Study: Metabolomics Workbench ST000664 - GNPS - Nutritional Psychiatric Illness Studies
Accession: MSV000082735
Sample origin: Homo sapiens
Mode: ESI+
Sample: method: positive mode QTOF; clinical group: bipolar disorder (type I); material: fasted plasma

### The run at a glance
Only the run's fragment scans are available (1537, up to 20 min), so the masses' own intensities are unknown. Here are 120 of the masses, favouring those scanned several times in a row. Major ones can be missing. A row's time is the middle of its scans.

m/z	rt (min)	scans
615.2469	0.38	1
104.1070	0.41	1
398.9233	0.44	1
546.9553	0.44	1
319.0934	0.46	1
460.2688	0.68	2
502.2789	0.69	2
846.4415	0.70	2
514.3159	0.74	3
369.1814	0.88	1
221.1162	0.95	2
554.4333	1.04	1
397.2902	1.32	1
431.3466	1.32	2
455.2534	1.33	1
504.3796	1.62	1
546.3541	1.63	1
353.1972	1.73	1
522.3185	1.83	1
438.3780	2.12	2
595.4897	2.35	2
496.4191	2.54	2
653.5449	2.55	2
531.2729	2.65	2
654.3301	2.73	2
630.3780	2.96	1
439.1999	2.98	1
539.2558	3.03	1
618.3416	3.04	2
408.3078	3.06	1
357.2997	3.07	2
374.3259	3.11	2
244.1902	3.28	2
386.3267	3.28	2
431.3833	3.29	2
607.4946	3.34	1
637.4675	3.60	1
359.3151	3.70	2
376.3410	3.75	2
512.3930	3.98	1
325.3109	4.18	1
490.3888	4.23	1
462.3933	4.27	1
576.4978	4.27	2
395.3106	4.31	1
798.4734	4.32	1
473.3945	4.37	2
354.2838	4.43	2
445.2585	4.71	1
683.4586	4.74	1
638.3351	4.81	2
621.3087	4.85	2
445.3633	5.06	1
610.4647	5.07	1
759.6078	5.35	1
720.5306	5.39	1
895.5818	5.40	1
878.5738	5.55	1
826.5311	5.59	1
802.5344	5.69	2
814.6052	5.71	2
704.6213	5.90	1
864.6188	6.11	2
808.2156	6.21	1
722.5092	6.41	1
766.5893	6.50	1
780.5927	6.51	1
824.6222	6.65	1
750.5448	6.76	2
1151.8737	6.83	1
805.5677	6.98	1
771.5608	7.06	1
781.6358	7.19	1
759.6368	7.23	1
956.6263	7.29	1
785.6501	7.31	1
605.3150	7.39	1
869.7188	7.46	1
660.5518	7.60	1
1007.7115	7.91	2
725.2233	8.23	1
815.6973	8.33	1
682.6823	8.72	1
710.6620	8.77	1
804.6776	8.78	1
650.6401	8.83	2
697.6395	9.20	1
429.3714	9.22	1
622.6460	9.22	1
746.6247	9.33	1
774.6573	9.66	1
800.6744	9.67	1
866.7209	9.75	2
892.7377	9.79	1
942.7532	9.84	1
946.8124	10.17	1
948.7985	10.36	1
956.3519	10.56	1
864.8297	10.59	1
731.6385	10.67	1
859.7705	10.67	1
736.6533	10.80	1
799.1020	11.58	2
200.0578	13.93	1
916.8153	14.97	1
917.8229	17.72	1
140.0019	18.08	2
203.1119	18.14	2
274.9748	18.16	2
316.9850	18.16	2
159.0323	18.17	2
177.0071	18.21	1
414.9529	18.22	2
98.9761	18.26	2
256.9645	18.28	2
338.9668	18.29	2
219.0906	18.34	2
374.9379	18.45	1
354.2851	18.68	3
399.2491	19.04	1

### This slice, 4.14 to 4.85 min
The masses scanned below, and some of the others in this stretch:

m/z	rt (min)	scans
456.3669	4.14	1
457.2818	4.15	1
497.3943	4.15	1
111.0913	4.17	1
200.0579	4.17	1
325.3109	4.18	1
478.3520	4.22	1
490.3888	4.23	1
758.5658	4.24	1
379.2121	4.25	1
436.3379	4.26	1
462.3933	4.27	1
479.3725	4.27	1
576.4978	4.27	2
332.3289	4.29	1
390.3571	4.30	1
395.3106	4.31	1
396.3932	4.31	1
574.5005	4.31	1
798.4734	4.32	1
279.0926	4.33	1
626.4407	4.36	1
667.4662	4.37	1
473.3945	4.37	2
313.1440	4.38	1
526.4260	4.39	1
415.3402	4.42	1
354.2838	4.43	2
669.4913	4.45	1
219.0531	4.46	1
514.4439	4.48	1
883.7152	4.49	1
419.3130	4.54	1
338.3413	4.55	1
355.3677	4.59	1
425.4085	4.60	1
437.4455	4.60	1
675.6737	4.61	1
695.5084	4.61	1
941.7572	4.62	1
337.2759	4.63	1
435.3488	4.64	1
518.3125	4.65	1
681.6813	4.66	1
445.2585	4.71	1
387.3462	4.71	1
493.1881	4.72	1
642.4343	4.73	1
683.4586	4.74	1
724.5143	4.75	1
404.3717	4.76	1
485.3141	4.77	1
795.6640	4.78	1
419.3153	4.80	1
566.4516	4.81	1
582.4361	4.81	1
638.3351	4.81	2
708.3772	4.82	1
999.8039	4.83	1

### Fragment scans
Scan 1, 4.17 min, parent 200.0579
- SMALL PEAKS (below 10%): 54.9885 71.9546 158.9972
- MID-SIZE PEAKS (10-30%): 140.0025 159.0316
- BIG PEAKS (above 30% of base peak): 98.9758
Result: Reads as calcium adduct ion (CaC7H14NO3+).

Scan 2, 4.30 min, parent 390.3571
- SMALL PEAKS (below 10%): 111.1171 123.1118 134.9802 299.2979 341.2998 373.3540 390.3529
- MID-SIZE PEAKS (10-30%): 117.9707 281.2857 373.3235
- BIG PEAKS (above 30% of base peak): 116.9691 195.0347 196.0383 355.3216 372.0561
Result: Composition C22H48NO4+; not identified further. This scan alone may not settle the call. Some main peaks are unassigned, so the spectrum may be mixed.

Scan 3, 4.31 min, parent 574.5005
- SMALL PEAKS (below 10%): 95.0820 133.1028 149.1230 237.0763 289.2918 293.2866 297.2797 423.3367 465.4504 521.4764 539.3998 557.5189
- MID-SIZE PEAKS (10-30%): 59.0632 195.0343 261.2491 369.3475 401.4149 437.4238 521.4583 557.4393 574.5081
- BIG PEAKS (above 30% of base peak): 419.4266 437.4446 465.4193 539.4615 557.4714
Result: Ion formula probably C33H68NO6+. This scan alone may not settle the call.

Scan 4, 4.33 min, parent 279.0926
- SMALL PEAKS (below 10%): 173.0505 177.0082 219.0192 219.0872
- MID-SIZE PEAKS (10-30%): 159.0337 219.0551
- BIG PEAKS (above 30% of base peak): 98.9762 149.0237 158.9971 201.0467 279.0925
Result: Composition C18H16OP+; not identified further. Some main peaks are unassigned, so the spectrum may be mixed.

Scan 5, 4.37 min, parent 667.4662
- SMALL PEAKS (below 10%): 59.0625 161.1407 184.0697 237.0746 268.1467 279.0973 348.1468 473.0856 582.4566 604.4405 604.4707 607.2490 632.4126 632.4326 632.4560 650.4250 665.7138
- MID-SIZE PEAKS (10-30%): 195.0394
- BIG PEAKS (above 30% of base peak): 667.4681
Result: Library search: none. Formula: undetermined. Precursor loses H2O + NH3 to 632.4326. Low-mass fragments fit 161.1407 C6H17N4O+.

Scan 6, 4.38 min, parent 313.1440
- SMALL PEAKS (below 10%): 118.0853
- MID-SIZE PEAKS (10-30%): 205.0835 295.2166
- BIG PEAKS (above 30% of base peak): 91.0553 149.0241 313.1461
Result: Tentatively Benzyl butyl phthalate, CCCCOC(=O)c1ccccc1C(=O)OCc1ccccc1 or a related isomer (C19H20O4, [M+H]+). This scan alone may not settle the call.
Assigned peaks:
91.0553: C7H7+
149.0241: C8H5O3+ (C11H16O lost)
313.1461: precursor

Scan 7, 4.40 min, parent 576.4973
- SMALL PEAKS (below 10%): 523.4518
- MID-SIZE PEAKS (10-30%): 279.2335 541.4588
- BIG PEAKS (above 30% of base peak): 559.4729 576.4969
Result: Ion formula probably C36H66NO4+. The call may need more than this one scan.
Assigned peaks:
279.2335: C18H31O2+
523.4518: C36H59O2+ (2 H2O + NH3 lost)
559.4729: C36H63O4+ (NH3 lost)
576.4969: precursor

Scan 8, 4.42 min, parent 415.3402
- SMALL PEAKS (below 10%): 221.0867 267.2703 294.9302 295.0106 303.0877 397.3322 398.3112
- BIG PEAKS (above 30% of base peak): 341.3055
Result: C24H47O5+; most likely C24H46O5 as [M+H]+. No structure assigned. This scan alone may not settle the call.
Assigned peaks:
267.2703: C18H35O+ (C6H12O4 lost)
341.3055: C21H41O3+ (C3H6O2 lost)
397.3322: C24H45O4+ (H2O lost)

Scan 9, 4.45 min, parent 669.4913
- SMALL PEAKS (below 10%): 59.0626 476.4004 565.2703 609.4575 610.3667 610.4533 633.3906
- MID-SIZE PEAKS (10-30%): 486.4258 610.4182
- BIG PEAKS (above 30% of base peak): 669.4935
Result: Ion formula probably C35H71N2NaO6P+. This scan alone may not settle the call.

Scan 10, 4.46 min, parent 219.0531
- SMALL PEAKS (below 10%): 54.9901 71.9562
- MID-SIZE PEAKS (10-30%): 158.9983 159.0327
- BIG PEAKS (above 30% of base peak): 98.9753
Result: Likely metal adduct ion.

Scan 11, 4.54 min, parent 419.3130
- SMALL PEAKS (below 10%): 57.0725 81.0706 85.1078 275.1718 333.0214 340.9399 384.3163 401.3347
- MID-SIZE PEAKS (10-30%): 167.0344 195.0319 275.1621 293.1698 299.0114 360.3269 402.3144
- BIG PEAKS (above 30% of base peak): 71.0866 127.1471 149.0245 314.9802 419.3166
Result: C26H43O4+; most likely C26H42O4 as [M+H]+. No structure assigned. This scan alone may not settle the call.
Candidates for C26H42O4 [M+H]+, with the chance of each:
12% Bis(3,5,5-trimethylhexyl) phthalate, CC(CCOC(=O)c1ccccc1C(=O)OCCC(C)CC(C)(C)C)CC(C)(C)C
6% Diisononyl phthalate, CC(C)CCCCCCOC(=O)c1ccccc1C(=O)OCCCCCCC(C)C
82% none of these
Assigned peaks:
71.0866: C5H11+
81.0706: C6H9+
149.0245: C8H5O3+
167.0344: C8H7O4+
402.3144: C26H42O3+•
419.3166: precursor

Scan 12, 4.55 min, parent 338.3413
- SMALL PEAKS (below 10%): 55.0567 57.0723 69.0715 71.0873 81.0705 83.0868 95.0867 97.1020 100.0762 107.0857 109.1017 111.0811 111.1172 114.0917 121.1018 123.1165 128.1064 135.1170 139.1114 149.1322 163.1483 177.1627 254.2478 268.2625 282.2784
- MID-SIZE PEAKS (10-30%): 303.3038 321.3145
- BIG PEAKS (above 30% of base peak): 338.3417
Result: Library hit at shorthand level: FA 22:1 amide | C22H43NO | [M+H]+. Belongs to fatty acid amide.
Assigned peaks:
81.0705: C6H9+
83.0868: C6H11+
95.0867: C7H11+
97.1020: C7H13+
100.0762: C5H10NO+
107.0857: C8H11+
109.1017: C8H13+
111.0811: C7H11O+
111.1172: C8H15+
114.0917: C6H12NO+
121.1018: C9H13+
123.1165: C9H15+
128.1064: C7H14NO+
135.1170: C10H15+
139.1114: C9H15O+ (C13H29N lost)
149.1322: C11H17+
163.1483: C12H19+
254.2478: C16H32NO+ (C6H12 lost)
303.3038: C22H39+ (H2O + NH3 lost)
321.3145: C22H41O+ (NH3 lost)
338.3417: precursor

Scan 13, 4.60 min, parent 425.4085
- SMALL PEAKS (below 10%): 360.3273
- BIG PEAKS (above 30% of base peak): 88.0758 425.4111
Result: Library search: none. Ranked ion formulas (unconfirmed): C26H53N2O2+ 0.63. Top candidate: [M+H]+ of C26H52N2O2. Low-mass fragments fit 88.0758 C4H10NO+.

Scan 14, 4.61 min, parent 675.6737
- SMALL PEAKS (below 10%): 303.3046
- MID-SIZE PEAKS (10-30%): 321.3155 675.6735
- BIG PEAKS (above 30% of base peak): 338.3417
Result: Elutes with scan 12, and the two masses fit one molecule, C22H43NO, as [M+H]+ there and [2M+H]+ here. That would make the ion C44H87N2O2+.
Assigned peaks:
303.3046: C22H39+
321.3155: C22H41O+
338.3417: C22H44NO+
675.6735: precursor

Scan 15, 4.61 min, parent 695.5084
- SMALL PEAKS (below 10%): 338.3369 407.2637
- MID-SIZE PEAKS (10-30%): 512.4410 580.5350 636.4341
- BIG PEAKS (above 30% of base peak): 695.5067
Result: [M+Na]+ of SM 32:2;O2, C37H73N2O6P.
Assigned peaks:
407.2637: C17H41N2NaO5P+
636.4341: C34H64NNaO6P+ (C3H9N lost)
695.5067: precursor

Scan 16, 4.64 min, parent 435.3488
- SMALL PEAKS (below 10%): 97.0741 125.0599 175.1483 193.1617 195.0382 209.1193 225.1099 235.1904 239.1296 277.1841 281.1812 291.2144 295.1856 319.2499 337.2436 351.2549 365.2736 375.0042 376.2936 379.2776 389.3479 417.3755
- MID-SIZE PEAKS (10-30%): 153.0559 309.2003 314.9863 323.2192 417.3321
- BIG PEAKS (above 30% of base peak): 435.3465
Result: Ion formula probably C27H47O4+. This scan alone may not settle the call.

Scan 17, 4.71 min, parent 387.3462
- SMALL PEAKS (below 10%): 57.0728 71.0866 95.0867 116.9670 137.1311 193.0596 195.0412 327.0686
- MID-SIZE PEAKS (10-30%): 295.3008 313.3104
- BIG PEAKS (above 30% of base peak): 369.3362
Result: Likely the lipid MG 20:0 (C23H46O4, [M+H]+).
Assigned peaks:
71.0866: C5H11+
95.0867: C7H11+
295.3008: C20H39O+ (C3H8O3 lost)
313.3104: C20H41O2+ (C3H6O2 lost)
369.3362: C23H45O3+ (H2O lost)

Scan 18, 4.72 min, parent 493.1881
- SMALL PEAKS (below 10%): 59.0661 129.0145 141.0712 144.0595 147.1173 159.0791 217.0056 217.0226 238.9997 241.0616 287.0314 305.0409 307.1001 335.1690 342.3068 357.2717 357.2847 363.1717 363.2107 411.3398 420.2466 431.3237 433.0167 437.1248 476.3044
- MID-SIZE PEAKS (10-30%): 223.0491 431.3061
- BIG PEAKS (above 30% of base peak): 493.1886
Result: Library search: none. Formula: undetermined. Low-mass fragments fit 147.1173 C11H15+, 141.0712 C11H9+.

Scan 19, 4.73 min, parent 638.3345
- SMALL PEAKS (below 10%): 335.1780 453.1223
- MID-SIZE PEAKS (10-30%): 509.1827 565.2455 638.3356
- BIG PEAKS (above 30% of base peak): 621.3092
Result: Ion formula probably C33H54NO7P2+.
Candidates for C33H50O7P2 [M+NH4]+, with the chance of each:
39% CC(C)(C)c1ccc(OP2OCC3(CO2)COP(=O)(Oc2ccc(C(C)(C)C)cc2C(C)(C)C)OC3)c(C(C)(C)C)c1
61% none of these
Assigned peaks:
453.1223: C21H27O7P2+ (C12H27N lost)
621.3092: C33H51O7P2+ (NH3 lost)
638.3356: precursor

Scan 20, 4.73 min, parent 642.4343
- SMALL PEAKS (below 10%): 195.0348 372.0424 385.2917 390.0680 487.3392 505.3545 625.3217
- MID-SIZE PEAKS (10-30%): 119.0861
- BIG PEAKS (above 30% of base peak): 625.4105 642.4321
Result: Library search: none. Formula: undetermined. Precursor loses NH3 to 625.4105. Low-mass fragments fit 119.0861 C9H11+.

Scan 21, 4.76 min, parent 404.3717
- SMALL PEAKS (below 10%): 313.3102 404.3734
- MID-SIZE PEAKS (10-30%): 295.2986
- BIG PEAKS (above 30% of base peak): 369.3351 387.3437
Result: Elutes with scan 17, and the two masses fit one molecule, C23H46O4, as [M+H]+ there and [M+NH4]+ here. Tentatively the lipid MG 20:0 (C23H46O4, [M+NH4]+).
Assigned peaks:
295.2986: C20H39O+
313.3102: C20H41O2+ (C3H9NO2 lost)
369.3351: C23H45O3+ (H2O + NH3 lost)
404.3734: precursor

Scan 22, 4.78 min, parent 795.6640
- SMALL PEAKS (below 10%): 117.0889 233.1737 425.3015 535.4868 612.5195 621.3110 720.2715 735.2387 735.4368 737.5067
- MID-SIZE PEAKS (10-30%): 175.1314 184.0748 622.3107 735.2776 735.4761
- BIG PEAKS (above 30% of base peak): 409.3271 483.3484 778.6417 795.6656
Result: Comes out with scan 17, and the two masses fit one molecule, C23H46O4, as [M+H]+ there and [2M+Na]+ here. So this ion is probably C46H92NaO8+.

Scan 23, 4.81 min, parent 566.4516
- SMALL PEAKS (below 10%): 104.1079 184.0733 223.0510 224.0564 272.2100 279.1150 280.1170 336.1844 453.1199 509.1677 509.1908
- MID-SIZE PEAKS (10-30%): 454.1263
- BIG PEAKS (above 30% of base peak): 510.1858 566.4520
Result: Ion formula probably C30H65NO6P+.

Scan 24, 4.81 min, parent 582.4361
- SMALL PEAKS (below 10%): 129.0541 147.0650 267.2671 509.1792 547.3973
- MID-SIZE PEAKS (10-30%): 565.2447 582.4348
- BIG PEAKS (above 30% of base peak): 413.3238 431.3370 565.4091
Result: Ion formula probably C33H60NO7+.
Assigned peaks:
129.0541: C6H9O3+
147.0650: C6H11O4+
431.3370: C24H47O6+ (C9H13NO lost)
547.3973: C33H55O6+ (H2O + NH3 lost)
565.4091: C33H57O7+ (NH3 lost)
582.4348: precursor

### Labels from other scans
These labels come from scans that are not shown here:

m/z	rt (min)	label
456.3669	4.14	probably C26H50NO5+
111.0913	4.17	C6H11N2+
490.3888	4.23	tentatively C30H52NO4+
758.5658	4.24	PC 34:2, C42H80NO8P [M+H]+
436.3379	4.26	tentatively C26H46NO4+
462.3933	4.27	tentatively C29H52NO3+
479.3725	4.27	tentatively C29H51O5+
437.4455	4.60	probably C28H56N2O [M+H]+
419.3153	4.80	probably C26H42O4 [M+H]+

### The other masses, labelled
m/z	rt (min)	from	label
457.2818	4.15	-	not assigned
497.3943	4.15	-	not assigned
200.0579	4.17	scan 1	probably a calcium adduct ion
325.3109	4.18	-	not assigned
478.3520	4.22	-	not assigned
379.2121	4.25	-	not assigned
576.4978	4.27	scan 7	tentatively C36H66NO4+
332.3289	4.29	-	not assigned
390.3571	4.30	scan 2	probably C22H48NO4+ (the spectrum may be mixed)
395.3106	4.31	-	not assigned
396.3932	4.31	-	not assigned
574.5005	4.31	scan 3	tentatively C33H68NO6+
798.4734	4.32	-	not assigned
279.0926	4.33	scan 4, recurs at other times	probably C18H16OP+ (the spectrum may be mixed) (perhaps background, or a peak's tail)
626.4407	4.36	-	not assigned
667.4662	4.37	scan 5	not assigned
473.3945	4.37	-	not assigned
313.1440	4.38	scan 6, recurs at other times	tentatively Benzyl butyl phthalate or an isomer, C19H20O4 [M+H]+, usually a lab contaminant (perhaps background, or a peak's tail)
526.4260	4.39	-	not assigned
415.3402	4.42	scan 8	probably C24H46O5 [M+H]+
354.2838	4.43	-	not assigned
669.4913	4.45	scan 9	tentatively C35H71N2NaO6P+
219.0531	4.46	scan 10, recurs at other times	probably a metal adduct ion (perhaps background, or a peak's tail)
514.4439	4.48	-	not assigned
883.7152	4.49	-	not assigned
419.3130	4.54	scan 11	probably C26H42O4 [M+H]+
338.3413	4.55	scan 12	putatively FA 22:1 amide, C22H43NO [M+H]+, usually a lab contaminant
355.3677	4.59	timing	probably [M+NH4]+ of the molecule that gives 338.3413 (putatively FA 22:1 amide), usually a lab contaminant
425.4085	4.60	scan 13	not assigned
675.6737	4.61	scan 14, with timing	probably [2M+H]+ of the molecule that gives 338.3413 (putatively FA 22:1 amide), usually a lab contaminant
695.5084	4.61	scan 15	SM 32:2;O2, C37H73N2O6P [M+Na]+
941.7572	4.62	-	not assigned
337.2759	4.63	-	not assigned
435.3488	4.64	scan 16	tentatively C27H47O4+
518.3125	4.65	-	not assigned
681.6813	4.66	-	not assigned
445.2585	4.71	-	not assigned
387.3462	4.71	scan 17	likely MG 20:0, C23H46O4 [M+H]+
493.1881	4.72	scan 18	not assigned
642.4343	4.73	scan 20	not assigned
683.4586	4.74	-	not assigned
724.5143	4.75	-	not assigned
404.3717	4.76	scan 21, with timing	probably [M+NH4]+ of the molecule that gives 387.3462 (likely MG 20:0)
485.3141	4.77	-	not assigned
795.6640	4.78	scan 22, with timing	probably [2M+Na]+ of the molecule that gives 387.3462 (likely MG 20:0)
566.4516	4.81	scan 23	tentatively C30H65NO6P+
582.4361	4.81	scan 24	tentatively C33H60NO7+
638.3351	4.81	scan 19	tentatively C33H54NO7P2+
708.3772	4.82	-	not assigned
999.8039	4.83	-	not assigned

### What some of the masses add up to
- At 4.55 min, 3 masses probably come from one molecule, putatively FA 22:1 amide (C22H43NO), usually a lab contaminant: 338.3413 [M+H]+, 355.3677 [M+NH4]+ and 675.6737 [2M+H]+.
- At 4.71 min, 3 masses probably come from one molecule, likely MG 20:0 (C23H46O4): 387.3462 [M+H]+, 404.3717 [M+NH4]+ and 795.6640 [2M+Na]+.